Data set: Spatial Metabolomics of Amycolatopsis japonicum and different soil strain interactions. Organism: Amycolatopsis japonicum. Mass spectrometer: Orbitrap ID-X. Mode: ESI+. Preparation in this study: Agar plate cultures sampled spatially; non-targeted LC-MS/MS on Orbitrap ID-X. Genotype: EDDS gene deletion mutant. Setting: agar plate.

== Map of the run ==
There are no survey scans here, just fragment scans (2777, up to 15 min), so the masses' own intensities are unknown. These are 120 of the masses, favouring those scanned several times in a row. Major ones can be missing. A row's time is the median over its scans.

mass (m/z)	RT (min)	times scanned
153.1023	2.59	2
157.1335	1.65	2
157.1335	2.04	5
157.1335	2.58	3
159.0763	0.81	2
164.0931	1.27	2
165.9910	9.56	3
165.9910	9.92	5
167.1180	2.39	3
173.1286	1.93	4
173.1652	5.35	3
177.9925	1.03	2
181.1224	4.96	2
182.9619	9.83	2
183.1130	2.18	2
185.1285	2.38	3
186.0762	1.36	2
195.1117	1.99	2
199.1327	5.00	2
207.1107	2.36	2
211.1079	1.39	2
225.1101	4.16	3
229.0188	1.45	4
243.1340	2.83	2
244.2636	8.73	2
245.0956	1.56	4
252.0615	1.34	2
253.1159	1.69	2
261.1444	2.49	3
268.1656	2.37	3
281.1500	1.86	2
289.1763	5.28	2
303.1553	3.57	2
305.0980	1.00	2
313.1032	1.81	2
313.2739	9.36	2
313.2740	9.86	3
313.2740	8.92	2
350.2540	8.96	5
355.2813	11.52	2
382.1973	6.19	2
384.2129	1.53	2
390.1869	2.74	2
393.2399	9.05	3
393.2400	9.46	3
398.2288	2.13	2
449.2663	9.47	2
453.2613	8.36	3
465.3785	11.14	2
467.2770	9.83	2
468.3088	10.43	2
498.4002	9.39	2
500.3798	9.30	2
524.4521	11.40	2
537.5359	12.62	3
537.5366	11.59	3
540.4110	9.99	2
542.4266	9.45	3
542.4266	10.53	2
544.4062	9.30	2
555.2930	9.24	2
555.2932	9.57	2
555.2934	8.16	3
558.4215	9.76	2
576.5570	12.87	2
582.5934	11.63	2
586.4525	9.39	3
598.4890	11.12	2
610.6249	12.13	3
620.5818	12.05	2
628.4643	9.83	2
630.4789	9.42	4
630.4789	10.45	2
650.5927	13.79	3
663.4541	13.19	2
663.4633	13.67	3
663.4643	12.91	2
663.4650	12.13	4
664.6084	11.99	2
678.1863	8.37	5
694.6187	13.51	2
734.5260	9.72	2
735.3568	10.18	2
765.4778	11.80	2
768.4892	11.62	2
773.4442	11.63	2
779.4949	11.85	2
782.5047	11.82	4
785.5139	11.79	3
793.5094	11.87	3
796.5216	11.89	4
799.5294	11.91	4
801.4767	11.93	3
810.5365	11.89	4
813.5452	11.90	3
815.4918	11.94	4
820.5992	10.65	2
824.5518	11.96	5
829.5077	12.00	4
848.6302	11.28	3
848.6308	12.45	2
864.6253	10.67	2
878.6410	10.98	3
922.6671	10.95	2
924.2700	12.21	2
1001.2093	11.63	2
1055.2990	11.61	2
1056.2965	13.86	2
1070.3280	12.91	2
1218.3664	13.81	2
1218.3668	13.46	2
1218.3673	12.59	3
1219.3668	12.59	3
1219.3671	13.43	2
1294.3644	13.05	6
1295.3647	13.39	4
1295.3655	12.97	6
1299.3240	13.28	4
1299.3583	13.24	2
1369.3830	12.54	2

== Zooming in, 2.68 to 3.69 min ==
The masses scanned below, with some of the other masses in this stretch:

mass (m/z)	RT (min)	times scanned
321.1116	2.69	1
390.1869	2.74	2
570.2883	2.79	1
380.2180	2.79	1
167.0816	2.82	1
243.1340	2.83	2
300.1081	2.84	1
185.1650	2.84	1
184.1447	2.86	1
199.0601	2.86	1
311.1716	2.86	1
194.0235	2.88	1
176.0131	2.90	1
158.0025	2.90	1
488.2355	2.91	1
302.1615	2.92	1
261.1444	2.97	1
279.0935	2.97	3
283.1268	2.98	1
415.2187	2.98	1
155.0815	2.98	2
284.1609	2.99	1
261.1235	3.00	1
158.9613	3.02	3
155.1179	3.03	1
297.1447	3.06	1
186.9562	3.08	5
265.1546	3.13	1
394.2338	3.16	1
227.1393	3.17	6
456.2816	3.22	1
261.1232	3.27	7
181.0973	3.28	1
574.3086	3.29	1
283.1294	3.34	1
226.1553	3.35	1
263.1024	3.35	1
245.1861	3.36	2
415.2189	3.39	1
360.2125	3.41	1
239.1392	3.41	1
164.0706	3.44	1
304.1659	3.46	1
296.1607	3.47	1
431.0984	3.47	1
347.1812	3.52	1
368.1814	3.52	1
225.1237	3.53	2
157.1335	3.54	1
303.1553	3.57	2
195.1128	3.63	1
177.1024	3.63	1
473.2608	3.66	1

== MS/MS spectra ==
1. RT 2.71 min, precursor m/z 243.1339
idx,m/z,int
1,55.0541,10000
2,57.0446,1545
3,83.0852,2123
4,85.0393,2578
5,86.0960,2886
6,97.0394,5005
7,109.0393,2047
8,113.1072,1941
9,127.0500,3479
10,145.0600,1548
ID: Ion C11H19N2O4+, likely [M+H]+ of C11H18N2O4; structure open.
Fragment ions: 55.0541 C4H7+ | 57.0446 C2H5N2+ | 83.0852 C6H11+ | 85.0393 C3H5N2O+ | 86.0960 C5H12N+ | 97.0394 C4H5N2O+ | 109.0393 C5H5N2O+ | 113.1072 C6H13N2+ | 127.0500 C5H7N2O2+ | 145.0600 C5H9N2O3+ loss of C6H10O

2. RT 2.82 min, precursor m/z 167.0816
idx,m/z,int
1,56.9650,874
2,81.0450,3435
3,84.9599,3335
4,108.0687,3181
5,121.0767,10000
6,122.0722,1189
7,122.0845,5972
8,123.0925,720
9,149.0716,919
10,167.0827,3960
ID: Ion C8H11N2O2+, likely [M+H]+ of C8H10N2O2; structure open. A better scan would help confirm this.
Fragment ions: 81.0450 C4H5N2+ loss of C4H6O2 | 108.0687 C6H8N2+• | 121.0767 C7H9N2+ loss of CH2O2 | 122.0845 C7H10N2+• | 123.0925 C7H11N2+ loss of CO2 | 149.0716 C8H9N2O+ loss of H2O | 167.0827 C8H11N2O2+ (precursor)

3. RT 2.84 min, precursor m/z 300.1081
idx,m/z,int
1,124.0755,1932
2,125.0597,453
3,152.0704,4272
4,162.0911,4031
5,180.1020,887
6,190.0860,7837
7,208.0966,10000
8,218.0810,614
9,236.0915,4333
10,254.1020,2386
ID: Ion C13H18NO7+, likely [M+H]+ of C13H17NO7; structure open.
Fragment ions: 124.0755 C7H10NO+ | 125.0597 C7H9O2+ | 152.0704 C8H10NO2+ | 162.0911 C10H12NO+ | 180.1020 C10H14NO2+ | 190.0860 C11H12NO2+ | 208.0966 C11H14NO3+ loss of C2H4O4 | 218.0810 C12H12NO3+ | 236.0915 C12H14NO4+ loss of CH2O2 + H2O | 254.1020 C12H16NO5+ loss of CH2O2

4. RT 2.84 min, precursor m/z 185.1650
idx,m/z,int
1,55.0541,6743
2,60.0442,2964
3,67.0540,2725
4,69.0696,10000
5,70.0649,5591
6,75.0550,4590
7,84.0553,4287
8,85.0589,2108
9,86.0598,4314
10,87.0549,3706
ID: Ion formula probably C10H21N2O+.
Fragment ions: 55.0541 C4H7+ | 60.0442 C2H6NO+ | 67.0540 C5H7+ | 69.0696 C5H9+ | 70.0649 C4H8N+ | 75.0550 C2H7N2O+ | 86.0598 C4H8NO+ loss of C6H13N | 87.0549 C3H7N2O+ loss of C7H14

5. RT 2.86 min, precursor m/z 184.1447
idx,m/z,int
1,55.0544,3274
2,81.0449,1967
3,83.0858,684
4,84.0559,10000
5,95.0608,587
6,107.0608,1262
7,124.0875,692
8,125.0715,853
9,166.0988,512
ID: Ion C9H18N3O+, likely [M+H]+ of C9H17N3O; structure open.
Fragment ions: 55.0544 C4H7+ | 81.0449 C4H5N2+ | 83.0858 C6H11+ | 84.0559 C3H6N3+ | 95.0608 C5H7N2+ loss of C4H11NO | 107.0608 C6H7N2+ | 124.0875 C6H10N3+ loss of C3H8O | 125.0715 C6H9N2O+ loss of C3H9N

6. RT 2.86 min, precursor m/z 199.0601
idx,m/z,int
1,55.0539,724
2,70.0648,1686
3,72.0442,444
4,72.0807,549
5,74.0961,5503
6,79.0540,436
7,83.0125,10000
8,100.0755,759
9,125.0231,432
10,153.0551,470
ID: Fragments with one fitting formula: 83.0125 C4H3O2+, 55.0539 C4H7+.

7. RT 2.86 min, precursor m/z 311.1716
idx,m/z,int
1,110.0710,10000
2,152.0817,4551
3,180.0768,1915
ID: Ion C14H23N4O4+, likely [M+H]+ of C14H22N4O4; structure open. Class: Carboxylic acids and derivatives.
Fragment ions: 110.0710 C5H8N3+ | 152.0817 C7H10N3O+ | 180.0768 C8H10N3O2+

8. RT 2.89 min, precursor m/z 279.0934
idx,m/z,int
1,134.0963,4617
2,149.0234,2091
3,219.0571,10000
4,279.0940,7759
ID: Ion formula probably C18H16OP+. A better scan would help confirm this. Much of the strong signal is not assigned to this ion.

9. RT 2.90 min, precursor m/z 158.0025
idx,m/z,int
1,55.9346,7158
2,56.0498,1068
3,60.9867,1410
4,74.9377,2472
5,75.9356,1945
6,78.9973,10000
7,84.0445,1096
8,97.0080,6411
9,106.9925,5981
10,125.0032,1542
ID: No annotation.

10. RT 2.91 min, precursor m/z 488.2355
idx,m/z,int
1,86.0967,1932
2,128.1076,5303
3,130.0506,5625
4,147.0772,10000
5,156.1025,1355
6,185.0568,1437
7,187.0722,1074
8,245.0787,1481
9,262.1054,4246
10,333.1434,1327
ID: Ion C20H34N5O9+, likely [M+H]+ of C20H33N5O9; structure open.
Fragment ions: 86.0967 C5H12N+ | 128.1076 C7H14NO+ | 130.0506 C5H8NO3+ | 156.1025 C8H14NO2+ | 245.0787 C12H11N3O3+• | 262.1054 C12H14N4O3+• | 333.1434 C17H21N2O5+

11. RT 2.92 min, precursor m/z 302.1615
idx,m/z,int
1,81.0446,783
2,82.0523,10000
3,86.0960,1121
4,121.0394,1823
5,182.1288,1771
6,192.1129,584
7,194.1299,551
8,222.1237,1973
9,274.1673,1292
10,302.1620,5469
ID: Ranked ion formulas (unconfirmed): C15H20N5O2+, score 0.53. Top candidate: [M+H]+ of C15H19N5O2. Under C15H20N5O2+: fragments: 222.1237 C11H16N3O2+, 192.1129 C10H14N3O+, 182.1288 C9H16N3O+, 121.0394 C6H5N2O+, 86.0960 C5H12N+, 81.0446 C4H5N2+.

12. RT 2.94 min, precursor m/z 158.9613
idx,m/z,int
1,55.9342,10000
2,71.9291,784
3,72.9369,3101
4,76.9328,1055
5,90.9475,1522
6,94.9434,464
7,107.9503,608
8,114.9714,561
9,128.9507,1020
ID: Reads as salt cluster ion.

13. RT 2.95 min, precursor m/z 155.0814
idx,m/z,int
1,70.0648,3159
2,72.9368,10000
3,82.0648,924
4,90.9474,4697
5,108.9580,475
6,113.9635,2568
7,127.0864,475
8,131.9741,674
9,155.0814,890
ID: Composition C7H11N2O2+; not identified further. Much of the strong signal is not assigned to this ion.

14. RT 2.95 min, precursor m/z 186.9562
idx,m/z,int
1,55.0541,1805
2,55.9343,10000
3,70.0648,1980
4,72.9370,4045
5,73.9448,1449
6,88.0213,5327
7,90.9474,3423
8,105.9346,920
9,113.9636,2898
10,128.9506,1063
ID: Reads as inorganic or metal-containing ion.

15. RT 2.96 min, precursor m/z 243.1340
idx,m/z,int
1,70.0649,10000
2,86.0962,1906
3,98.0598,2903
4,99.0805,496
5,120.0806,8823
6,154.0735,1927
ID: Composition C11H19N2O4+; not identified further.
Fragment ions: 70.0649 C4H8N+ | 86.0962 C5H12N+ | 98.0598 C5H8NO+ | 99.0805 C6H11O+ | 120.0806 C8H10N+ | 154.0735 C7H10N2O2+•
Chance of each structure for C11H18N2O4 [M+H]+: CC(C)C1NC(=O)C(CCC(=O)O)N(C)C1=O (in silico) 0.06 | CC(C)C(O)C1(O)NC(=O)C2CCCN2C1=O 0.06 | CC(CC1NC(=O)C(C(C)C)NC1=O)C(=O)O (in silico) 0.04 | other 0.84

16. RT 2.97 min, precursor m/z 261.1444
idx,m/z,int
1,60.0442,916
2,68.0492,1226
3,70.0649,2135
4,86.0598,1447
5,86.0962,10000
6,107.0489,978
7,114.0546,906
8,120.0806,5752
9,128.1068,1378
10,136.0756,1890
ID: Ion C11H21N2O5+, likely [M+H]+ of C11H20N2O5; structure open. Class: Carboxylic acids and derivatives.
Fragment ions: 60.0442 C2H6NO+ | 68.0492 C4H6N+ | 70.0649 C4H8N+ | 86.0598 C4H8NO+ | 86.0962 C5H12N+ | 107.0489 C7H7O+ | 114.0546 C5H8NO2+ | 120.0806 C8H10N+ | 128.1068 C7H14NO+ | 136.0756 C8H10NO+
Chance of each structure for C11H20N2O5 [M+H]+: Glu-Leu, CC(C)CC(NC(=O)C(N)CCC(=O)O)C(=O)O 0.27 | glutamylisoleucine, CCC(C)C(NC(=O)C(N)CCC(=O)O)C(=O)O 0.06 | other 0.67

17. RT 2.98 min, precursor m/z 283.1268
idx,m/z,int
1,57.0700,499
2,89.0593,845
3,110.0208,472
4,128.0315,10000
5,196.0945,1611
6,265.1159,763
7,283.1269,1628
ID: Comes out with scan 16, and together they fit one molecule, C11H20N2O5, as [M+H]+ there and [M+Na]+ here. Tentatively Leu-Glu, CC(C)CC(N)C(=O)NC(CCC(=O)O)C(=O)O or a related isomer (C11H20N2O5, [M+Na]+). Class: Carboxylic acids and derivatives. Another ion of the same compound would help confirm this.
Fragment ions: 57.0700 C4H9+ | 89.0593 C4H9O2+ | 110.0208 C3H5NNaO2+ | 128.0315 C3H7NNaO3+ | 196.0945 C8H15NNaO3+ loss of C3H5NO2 | 265.1159 C11H18N2NaO4+ loss of H2O | 283.1269 C11H20N2NaO5+ (precursor)

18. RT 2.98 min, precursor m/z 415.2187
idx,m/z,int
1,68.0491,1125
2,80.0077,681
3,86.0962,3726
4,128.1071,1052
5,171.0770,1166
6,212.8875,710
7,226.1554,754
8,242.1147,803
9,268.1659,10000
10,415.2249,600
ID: Ion C18H31N4O7+, likely [M+H]+ of C18H30N4O7; structure open.
Fragment ions: 68.0491 C4H6N+ | 86.0962 C5H12N+ | 128.1071 C7H14NO+ | 171.0770 C7H11N2O3+ | 226.1554 C11H20N3O2+ | 268.1659 C13H22N3O3+

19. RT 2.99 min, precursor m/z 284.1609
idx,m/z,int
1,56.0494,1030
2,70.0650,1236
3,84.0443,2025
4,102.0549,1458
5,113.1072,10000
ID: Ion formula probably C13H22N3O4+. Another ion of the same compound would help confirm this.
Fragment ions: 56.0494 C3H6N+ | 70.0650 C4H8N+ | 84.0443 C4H6NO+ | 102.0549 C4H8NO2+ | 113.1072 C6H13N2+

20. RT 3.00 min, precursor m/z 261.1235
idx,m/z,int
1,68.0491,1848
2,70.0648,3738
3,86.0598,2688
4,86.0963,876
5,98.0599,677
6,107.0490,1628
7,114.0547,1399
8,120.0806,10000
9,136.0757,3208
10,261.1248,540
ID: Ion C14H17N2O3+, likely [M+H]+ of C14H16N2O3; structure open. Class: Carboxylic acids and derivatives.
Fragment ions: 68.0491 C4H6N+ | 70.0648 C4H8N+ | 86.0598 C4H8NO+ | 86.0963 C5H12N+ | 98.0599 C5H8NO+ | 107.0490 C7H7O+ | 114.0547 C5H8NO2+ | 120.0806 C8H10N+ | 136.0757 C8H10NO+ | 261.1248 C14H17N2O3+ (precursor)

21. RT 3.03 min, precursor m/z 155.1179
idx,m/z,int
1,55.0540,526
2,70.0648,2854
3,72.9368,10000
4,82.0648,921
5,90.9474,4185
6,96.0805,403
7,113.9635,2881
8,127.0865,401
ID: Ion formula probably C8H15N2O+. Much of the strong signal is not assigned to this ion.

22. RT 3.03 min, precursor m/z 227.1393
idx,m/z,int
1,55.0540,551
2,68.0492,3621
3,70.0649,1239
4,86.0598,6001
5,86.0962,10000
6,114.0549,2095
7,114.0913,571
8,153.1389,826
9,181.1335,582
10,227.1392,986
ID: [M+H]+ of C11H18N2O3. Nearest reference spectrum cyclo(L-Leu-L-4-Hyp), CC(C)CC1NC(=O)C2CC(O)CN2C1=O; the fit is partial, so an isomer is as likely.
Fragment ions: 68.0492 C4H6N+ | 70.0649 C4H8N+ | 86.0598 C4H8NO+ | 86.0962 C5H12N+ | 114.0549 C5H8NO2+ | 114.0913 C6H12NO+ | 153.1389 C9H17N2+ loss of C2H2O3 | 181.1335 C10H17N2O+ loss of CH2O2 | 227.1392 C11H19N2O3+ (precursor)

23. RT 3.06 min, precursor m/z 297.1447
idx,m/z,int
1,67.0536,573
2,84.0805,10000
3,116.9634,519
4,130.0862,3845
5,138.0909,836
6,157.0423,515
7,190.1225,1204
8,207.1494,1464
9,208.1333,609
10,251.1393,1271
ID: Composition C14H21N2O5+; not identified further.
Fragment ions: 67.0536 C5H7+ | 84.0805 C5H10N+ | 130.0862 C6H12NO2+ | 138.0909 C8H12NO+ | 190.1225 C12H16NO+ | 207.1494 C12H19N2O+ loss of C2H2O4 | 208.1333 C12H18NO2+ loss of C2H3NO3 | 251.1393 C13H19N2O3+ loss of CH2O2

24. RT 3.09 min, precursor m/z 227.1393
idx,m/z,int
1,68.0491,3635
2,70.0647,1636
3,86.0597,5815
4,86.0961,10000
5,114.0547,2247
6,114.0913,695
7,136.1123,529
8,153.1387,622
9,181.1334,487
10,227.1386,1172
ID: Tentative: cyclo(L-Leu-L-4-Hyp) (C11H18N2O3, [M+H]+), C1(=O)C(CC(C)C)NC(=O)C2CC(O)CN12, or a close isomer.
Fragment ions: 68.0491 C4H6N+ | 70.0647 C4H8N+ | 86.0597 C4H8NO+ | 86.0961 C5H12N+ | 114.0547 C5H8NO2+ | 114.0913 C6H12NO+ | 136.1123 C9H14N+ loss of C2H5NO3 | 153.1387 C9H17N2+ loss of C2H2O3 | 181.1334 C10H17N2O+ loss of CH2O2 | 227.1386 C11H19N2O3+ (precursor)

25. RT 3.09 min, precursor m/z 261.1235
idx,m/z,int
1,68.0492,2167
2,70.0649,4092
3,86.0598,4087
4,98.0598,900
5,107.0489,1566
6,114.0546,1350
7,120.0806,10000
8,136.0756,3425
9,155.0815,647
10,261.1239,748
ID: Ion C14H17N2O3+, likely [M+H]+ of C14H16N2O3; structure open. Class: Carboxylic acids and derivatives.
Fragment ions: 68.0492 C4H6N+ | 70.0649 C4H8N+ | 86.0598 C4H8NO+ | 98.0598 C5H8NO+ | 107.0489 C7H7O+ | 114.0546 C5H8NO2+ | 120.0806 C8H10N+ | 136.0756 C8H10NO+ | 155.0815 C7H11N2O2+ | 261.1239 C14H17N2O3+ (precursor)

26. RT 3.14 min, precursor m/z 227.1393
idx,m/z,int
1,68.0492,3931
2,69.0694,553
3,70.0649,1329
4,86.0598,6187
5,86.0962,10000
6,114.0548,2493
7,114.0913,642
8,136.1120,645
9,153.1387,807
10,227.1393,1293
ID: C11H18N2O3, [M+H]+: cyclo(L-Leu-L-4-Hyp) or an isomer (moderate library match). CC(C)CC1NC(=O)C2CC(O)CN2C1=O. (Carboxylic acids and derivatives).
Fragment ions: 68.0492 C4H6N+ | 69.0694 C5H9+ | 70.0649 C4H8N+ | 86.0598 C4H8NO+ | 86.0962 C5H12N+ | 114.0548 C5H8NO2+ | 114.0913 C6H12NO+ | 136.1120 C9H14N+ loss of C2H5NO3 | 153.1387 C9H17N2+ loss of C2H2O3 | 227.1393 C11H19N2O3+ (precursor)

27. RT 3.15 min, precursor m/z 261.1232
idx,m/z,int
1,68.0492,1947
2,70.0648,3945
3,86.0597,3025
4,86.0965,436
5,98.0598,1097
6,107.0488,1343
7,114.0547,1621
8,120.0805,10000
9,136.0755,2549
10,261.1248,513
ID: Ion C14H17N2O3+, likely [M+H]+ of C14H16N2O3; structure open.
Fragment ions: 68.0492 C4H6N+ | 70.0648 C4H8N+ | 86.0597 C4H8NO+ | 86.0965 C5H12N+ | 98.0598 C5H8NO+ | 107.0488 C7H7O+ | 114.0547 C5H8NO2+ | 120.0805 C8H10N+ | 136.0755 C8H10NO+ | 261.1248 C14H17N2O3+ (precursor)

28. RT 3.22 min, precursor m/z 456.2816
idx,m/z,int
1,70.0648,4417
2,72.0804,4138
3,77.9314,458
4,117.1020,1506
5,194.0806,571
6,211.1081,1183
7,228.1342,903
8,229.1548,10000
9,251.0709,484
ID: Composition C21H38N5O6+; not identified further.
Fragment ions: 70.0648 C4H8N+ | 72.0804 C4H10N+ | 117.1020 C5H13N2O+ | 194.0806 C10H12NO3+ | 211.1081 C10H15N2O3+ | 228.1342 C10H18N3O3+ | 229.1548 C11H21N2O3+

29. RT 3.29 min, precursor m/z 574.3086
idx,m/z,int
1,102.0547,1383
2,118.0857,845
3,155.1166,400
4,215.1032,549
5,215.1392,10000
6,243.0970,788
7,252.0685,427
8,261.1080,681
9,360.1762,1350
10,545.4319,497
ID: Fragments with one fitting formula: 118.0857 C5H12NO2+, 102.0547 C4H8NO2+.

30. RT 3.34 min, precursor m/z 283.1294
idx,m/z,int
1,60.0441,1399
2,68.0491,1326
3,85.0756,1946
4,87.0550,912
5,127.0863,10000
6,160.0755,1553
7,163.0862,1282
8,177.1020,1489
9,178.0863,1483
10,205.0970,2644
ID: Ion C13H19N2O5+, likely [M+H]+ of C13H18N2O5; structure open.
Fragment ions: 60.0441 C2H6NO+ | 68.0491 C4H6N+ | 85.0756 C4H9N2+ | 87.0550 C3H7N2O+ | 127.0863 C6H11N2O+ | 160.0755 C10H10NO+ | 163.0862 C9H11N2O+ | 177.1020 C10H13N2O+ | 178.0863 C10H12NO2+ | 205.0970 C11H13N2O2+ loss of C2H6O3

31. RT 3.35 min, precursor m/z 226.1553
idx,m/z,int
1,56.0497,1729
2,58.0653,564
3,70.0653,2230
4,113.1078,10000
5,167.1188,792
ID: Ion C11H20N3O2+, likely [M+H]+ of C11H19N3O2; structure open.
Fragment ions: 56.0497 C3H6N+ | 58.0653 C3H8N+ | 70.0653 C4H8N+ | 113.1078 C6H13N2+

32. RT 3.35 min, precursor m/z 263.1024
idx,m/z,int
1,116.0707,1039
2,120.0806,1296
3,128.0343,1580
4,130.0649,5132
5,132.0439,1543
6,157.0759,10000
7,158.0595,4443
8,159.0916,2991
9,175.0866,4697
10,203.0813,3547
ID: Ion C13H15N2O4+, likely [M+H]+ of C13H14N2O4; structure open. Class: Indoles and derivatives.
Fragment ions: 116.0707 C5H10NO2+ | 120.0806 C8H10N+ | 128.0343 C5H6NO3+ | 130.0649 C9H8N+ | 132.0439 C8H6NO+ | 157.0759 C10H9N2+ | 158.0595 C10H8NO+ | 159.0916 C10H11N2+ | 175.0866 C10H11N2O+ loss of C3H4O3 | 203.0813 C11H11N2O2+ loss of C2H4O2
Chance of each structure for C13H14N2O4 [M+H]+: CC(=O)N1C(C(=O)O)CC2(O)c3ccccc3NC12 0.33 | 2-acetamido-3-(2-oxo-1,3-dihydroindol-3-yl)propanoic acid, CC(=O)NC(CC1C(=O)Nc2ccccc21)C(=O)O 0.03 | CC(=O)N1c2ccccc2C2(O)CC(C(=O)O)NC12 (in silico) 0.03 | other 0.61

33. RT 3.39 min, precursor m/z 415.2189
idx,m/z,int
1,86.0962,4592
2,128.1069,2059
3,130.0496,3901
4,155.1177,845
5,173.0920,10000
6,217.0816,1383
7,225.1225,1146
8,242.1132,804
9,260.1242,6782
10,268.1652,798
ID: Composition C18H31N4O7+; not identified further.
Fragment ions: 86.0962 C5H12N+ | 128.1069 C7H14NO+ | 130.0496 C5H8NO3+ | 155.1177 C8H15N2O+ | 173.0920 C7H13N2O3+ | 217.0816 C8H13N2O5+ | 225.1225 C11H17N2O3+ | 242.1132 C10H16N3O4+ | 260.1242 C10H18N3O5+ | 268.1652 C13H22N3O3+

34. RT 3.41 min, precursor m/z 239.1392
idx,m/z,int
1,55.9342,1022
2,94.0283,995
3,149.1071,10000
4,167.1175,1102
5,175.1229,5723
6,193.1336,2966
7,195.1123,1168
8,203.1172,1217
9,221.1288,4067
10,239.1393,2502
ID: Ion C12H19N2O3+, likely [M+H]+ of C12H18N2O3; structure open.
Fragment ions: 94.0283 C5H4NO+ | 149.1071 C9H13N2+ loss of C3H6O3 | 167.1175 C9H15N2O+ loss of C3H4O2 | 175.1229 C11H15N2+ loss of CH2O2 + H2O | 193.1336 C11H17N2O+ loss of CH2O2 | 195.1123 C10H15N2O2+ loss of C2H4O | 203.1172 C12H15N2O+ loss of 2 H2O | 221.1288 C12H17N2O2+ loss of H2O | 239.1393 C12H19N2O3+ (precursor)

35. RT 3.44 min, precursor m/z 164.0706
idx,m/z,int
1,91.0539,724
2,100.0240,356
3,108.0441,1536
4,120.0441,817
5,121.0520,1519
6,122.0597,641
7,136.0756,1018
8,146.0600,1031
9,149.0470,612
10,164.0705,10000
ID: Ion C9H10NO2+, likely [M+H]+ of C9H9NO2; structure open.
Fragment ions: 91.0539 C7H7+ loss of C2H3NO2 | 108.0441 C6H6NO+ loss of C3H4O | 120.0441 C7H6NO+ loss of C2H4O | 121.0520 C7H7NO+• | 122.0597 C7H8NO+ loss of C2H2O | 136.0756 C8H10NO+ loss of CO | 146.0600 C9H8NO+ loss of H2O | 149.0470 C8H7NO2+• | 164.0705 C9H10NO2+ (precursor)
Chance of each structure for C9H9NO2 [M+H]+: 3,4-dihydro-2H-quinolizine-1,6-dione, O=C1CCCn2c1cccc2=O 0.18 | 3-hydroxy-5-methyl-5,6-dihydrocyclopenta[b]pyridin-7-one, CC1CC(=O)c2ncc(O)cc21 0.14 | other 0.68

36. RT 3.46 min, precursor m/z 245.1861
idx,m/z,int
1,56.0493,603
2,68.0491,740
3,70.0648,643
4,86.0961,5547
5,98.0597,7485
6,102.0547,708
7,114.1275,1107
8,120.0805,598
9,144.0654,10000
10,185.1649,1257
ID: Ion C12H25N2O3+, likely [M+H]+ of C12H24N2O3; structure open. Class: Carboxylic acids and derivatives.
Fragment ions: 56.0493 C3H6N+ | 68.0491 C4H6N+ | 70.0648 C4H8N+ | 86.0961 C5H12N+ | 98.0597 C5H8NO+ | 102.0547 C4H8NO2+ | 114.1275 C7H16N+ | 120.0805 C8H10N+ | 144.0654 C6H10NO3+ | 185.1649 C10H21N2O+ loss of C2H4O2
Chance of each structure for C12H24N2O3 [M+H]+: CCCN(CCC)CCC(NC(C)=O)C(=O)O (in silico) 0.11 | other 0.89

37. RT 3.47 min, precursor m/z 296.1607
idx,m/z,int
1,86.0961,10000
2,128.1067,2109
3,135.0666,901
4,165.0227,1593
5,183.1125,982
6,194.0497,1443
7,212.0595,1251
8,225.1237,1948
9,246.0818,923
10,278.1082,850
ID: Ion formula probably C14H22N3O4+.
Fragment ions: 86.0961 C5H12N+ | 128.1067 C7H14NO+ | 183.1125 C9H15N2O2+ | 225.1237 C11H17N2O3+ loss of C3H5NO

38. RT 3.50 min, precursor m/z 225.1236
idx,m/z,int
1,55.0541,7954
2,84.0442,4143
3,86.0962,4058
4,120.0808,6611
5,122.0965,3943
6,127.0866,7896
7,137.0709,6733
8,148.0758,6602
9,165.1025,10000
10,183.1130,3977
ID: Ion formula probably C11H17N2O3+.
Fragment ions: 55.0541 C4H7+ | 84.0442 C4H6NO+ | 86.0962 C5H12N+ | 120.0808 C8H10N+ | 122.0965 C8H12N+ | 127.0866 C6H11N2O+ loss of C5H6O2 | 137.0709 C7H9N2O+ loss of C4H8O2 | 148.0758 C9H10NO+ loss of C2H7NO2 | 165.1025 C9H13N2O+ loss of C2H4O2 | 183.1130 C9H15N2O2+ loss of C2H2O

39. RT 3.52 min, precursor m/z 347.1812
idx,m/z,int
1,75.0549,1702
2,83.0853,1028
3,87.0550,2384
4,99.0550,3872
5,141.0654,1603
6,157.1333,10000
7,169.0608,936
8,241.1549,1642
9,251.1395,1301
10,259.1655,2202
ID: Ion formula probably C15H27N2O7+.
Fragment ions: 75.0549 C2H7N2O+ | 83.0853 C6H11+ | 87.0550 C3H7N2O+ | 99.0550 C4H7N2O+ | 141.0654 C6H9N2O2+ | 157.1333 C8H17N2O+ | 169.0608 C7H9N2O3+ | 241.1549 C12H21N2O3+ | 251.1395 C13H19N2O3+ | 259.1655 C12H23N2O4+ loss of C3H4O3

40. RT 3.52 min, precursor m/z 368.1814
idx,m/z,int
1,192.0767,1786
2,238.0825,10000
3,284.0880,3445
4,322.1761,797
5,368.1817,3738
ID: Ion formula probably C17H26N3O6+.
Fragment ions: 192.0767 C9H10N3O2+ | 238.0825 C10H12N3O4+ | 284.0880 C11H14N3O6+ loss of C6H12 | 322.1761 C16H24N3O4+ loss of CH2O2 | 368.1817 C17H26N3O6+ (precursor)

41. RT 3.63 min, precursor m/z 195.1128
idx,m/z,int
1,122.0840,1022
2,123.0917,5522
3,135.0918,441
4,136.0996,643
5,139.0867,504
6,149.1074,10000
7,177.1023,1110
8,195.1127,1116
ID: Ion C10H15N2O2+, likely [M+H]+ of C10H14N2O2; structure open. Class: Diazines.
Fragment ions: 122.0840 C7H10N2+• | 123.0917 C7H11N2+ loss of C3H4O2 | 135.0918 C8H11N2+ loss of C2H4O2 | 139.0867 C7H11N2O+ loss of C3H4O | 149.1074 C9H13N2+ loss of CH2O2 | 177.1023 C10H13N2O+ loss of H2O | 195.1127 C10H15N2O2+ (precursor)
Chance of each structure for C10H14N2O2 [M+H]+: 4-(5,6-dimethylpyrazin-2-yl)butanoic acid, Cc1ncc(CCCC(=O)O)nc1C 0.10 | Cc1cnc(C)c(CCCC(=O)O)n1 (in silico) 0.07 | Cc1cnc(CCCC(=O)O)c(C)n1 (in silico) 0.04 | other 0.79

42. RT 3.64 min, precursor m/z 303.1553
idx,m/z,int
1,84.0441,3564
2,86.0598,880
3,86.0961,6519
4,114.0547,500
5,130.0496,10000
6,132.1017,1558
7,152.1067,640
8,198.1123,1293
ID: Ion C13H23N2O6+, likely [M+H]+ of C13H22N2O6; structure open. Class: Carboxylic acids and derivatives.
Fragment ions: 84.0441 C4H6NO+ | 86.0598 C4H8NO+ | 86.0961 C5H12N+ | 114.0547 C5H8NO2+ | 130.0496 C5H8NO3+ | 132.1017 C6H14NO2+ | 152.1067 C9H14NO+ | 198.1123 C10H16NO3+
Chance of each structure for C13H22N2O6 [M+H]+: CC(=O)NC(CCC(=O)NC(CC(C)C)C(=O)O)C(=O)O (in silico) 0.19 | other 0.81

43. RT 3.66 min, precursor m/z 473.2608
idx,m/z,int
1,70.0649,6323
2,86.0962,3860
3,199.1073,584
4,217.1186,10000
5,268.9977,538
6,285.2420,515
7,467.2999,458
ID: Ion C21H37N4O8+, likely [M+H]+ of C21H36N4O8; structure open. Class: Polypeptides.
Fragment ions: 70.0649 C4H8N+ | 86.0962 C5H12N+ | 199.1073 C9H15N2O3+ | 217.1186 C9H17N2O4+ | 285.2420 C17H33O3+

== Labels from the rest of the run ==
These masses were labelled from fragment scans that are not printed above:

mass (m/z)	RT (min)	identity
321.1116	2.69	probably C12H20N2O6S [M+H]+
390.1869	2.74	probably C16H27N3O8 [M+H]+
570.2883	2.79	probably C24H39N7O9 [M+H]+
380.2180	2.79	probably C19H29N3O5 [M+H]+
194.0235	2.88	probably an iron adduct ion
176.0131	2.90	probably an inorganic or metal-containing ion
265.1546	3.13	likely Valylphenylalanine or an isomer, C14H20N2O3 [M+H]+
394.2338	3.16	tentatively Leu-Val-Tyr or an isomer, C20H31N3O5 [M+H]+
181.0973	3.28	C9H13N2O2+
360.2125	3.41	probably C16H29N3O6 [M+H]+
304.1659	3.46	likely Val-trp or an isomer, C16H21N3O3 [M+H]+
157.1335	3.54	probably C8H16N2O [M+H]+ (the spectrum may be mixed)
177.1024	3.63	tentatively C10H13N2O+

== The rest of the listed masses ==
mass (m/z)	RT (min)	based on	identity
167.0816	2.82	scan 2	probably C8H10N2O2 [M+H]+
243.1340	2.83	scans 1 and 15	probably C11H18N2O4 [M+H]+
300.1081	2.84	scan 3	probably C13H17NO7 [M+H]+
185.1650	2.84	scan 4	tentatively C10H21N2O+
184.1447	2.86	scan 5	probably C9H17N3O [M+H]+
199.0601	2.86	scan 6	no label
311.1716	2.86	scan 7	probably C14H22N4O4 [M+H]+
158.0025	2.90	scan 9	no label
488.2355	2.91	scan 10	probably C20H33N5O9 [M+H]+
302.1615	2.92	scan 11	no label
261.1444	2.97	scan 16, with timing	probably [M+H]+ of the molecule that gives 283.1268 (tentatively Leu-Glu or an isomer)
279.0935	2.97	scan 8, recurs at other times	tentatively C18H16OP+ (the spectrum may be mixed) (perhaps background, or a peak's tail)
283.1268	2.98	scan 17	tentatively Leu-Glu or an isomer, C11H20N2O5 [M+Na]+
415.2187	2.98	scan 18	probably C18H30N4O7 [M+H]+
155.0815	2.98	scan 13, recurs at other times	probably C7H11N2O2+ (the spectrum may be mixed) (perhaps background, or a peak's tail)
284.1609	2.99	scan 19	tentatively C13H22N3O4+
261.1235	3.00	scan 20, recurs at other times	probably C14H16N2O3 [M+H]+ (perhaps background, or a peak's tail)
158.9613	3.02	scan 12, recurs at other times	probably a salt cluster ion (perhaps background, or a peak's tail)
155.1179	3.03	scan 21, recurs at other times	tentatively C8H15N2O+ (the spectrum may be mixed) (perhaps background, or a peak's tail)
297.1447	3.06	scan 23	C14H21N2O5+
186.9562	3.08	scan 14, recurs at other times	probably an inorganic or metal-containing ion (perhaps background, or a peak's tail)
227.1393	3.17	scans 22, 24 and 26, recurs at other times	tentatively cyclo(L-Leu-L-4-Hyp) or an isomer, C11H18N2O3 [M+H]+ (perhaps background, or a peak's tail)
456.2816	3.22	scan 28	C21H38N5O6+
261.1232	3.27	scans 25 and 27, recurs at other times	probably C14H16N2O3 [M+H]+ (perhaps background, or a peak's tail)
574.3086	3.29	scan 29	no label
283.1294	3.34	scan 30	probably C13H18N2O5 [M+H]+
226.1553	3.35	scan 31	probably C11H19N3O2 [M+H]+
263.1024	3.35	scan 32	probably C13H14N2O4 [M+H]+
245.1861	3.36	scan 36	probably C12H24N2O3 [M+H]+
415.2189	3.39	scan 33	C18H31N4O7+
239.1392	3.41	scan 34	probably C12H18N2O3 [M+H]+
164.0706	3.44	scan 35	probably C9H9NO2 [M+H]+
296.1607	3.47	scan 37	tentatively C14H22N3O4+
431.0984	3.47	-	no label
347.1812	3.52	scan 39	tentatively C15H27N2O7+
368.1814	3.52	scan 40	tentatively C17H26N3O6+
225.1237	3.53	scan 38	tentatively C11H17N2O3+
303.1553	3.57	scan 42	probably C13H22N2O6 [M+H]+
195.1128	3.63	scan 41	probably C10H14N2O2 [M+H]+
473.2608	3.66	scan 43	probably C21H36N4O8 [M+H]+

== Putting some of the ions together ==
- At 2.98 min, 2 masses probably come from one molecule, tentatively Leu-Glu or an isomer (C11H20N2O5): 283.1268 [M+Na]+ and 261.1444 [M+H]+.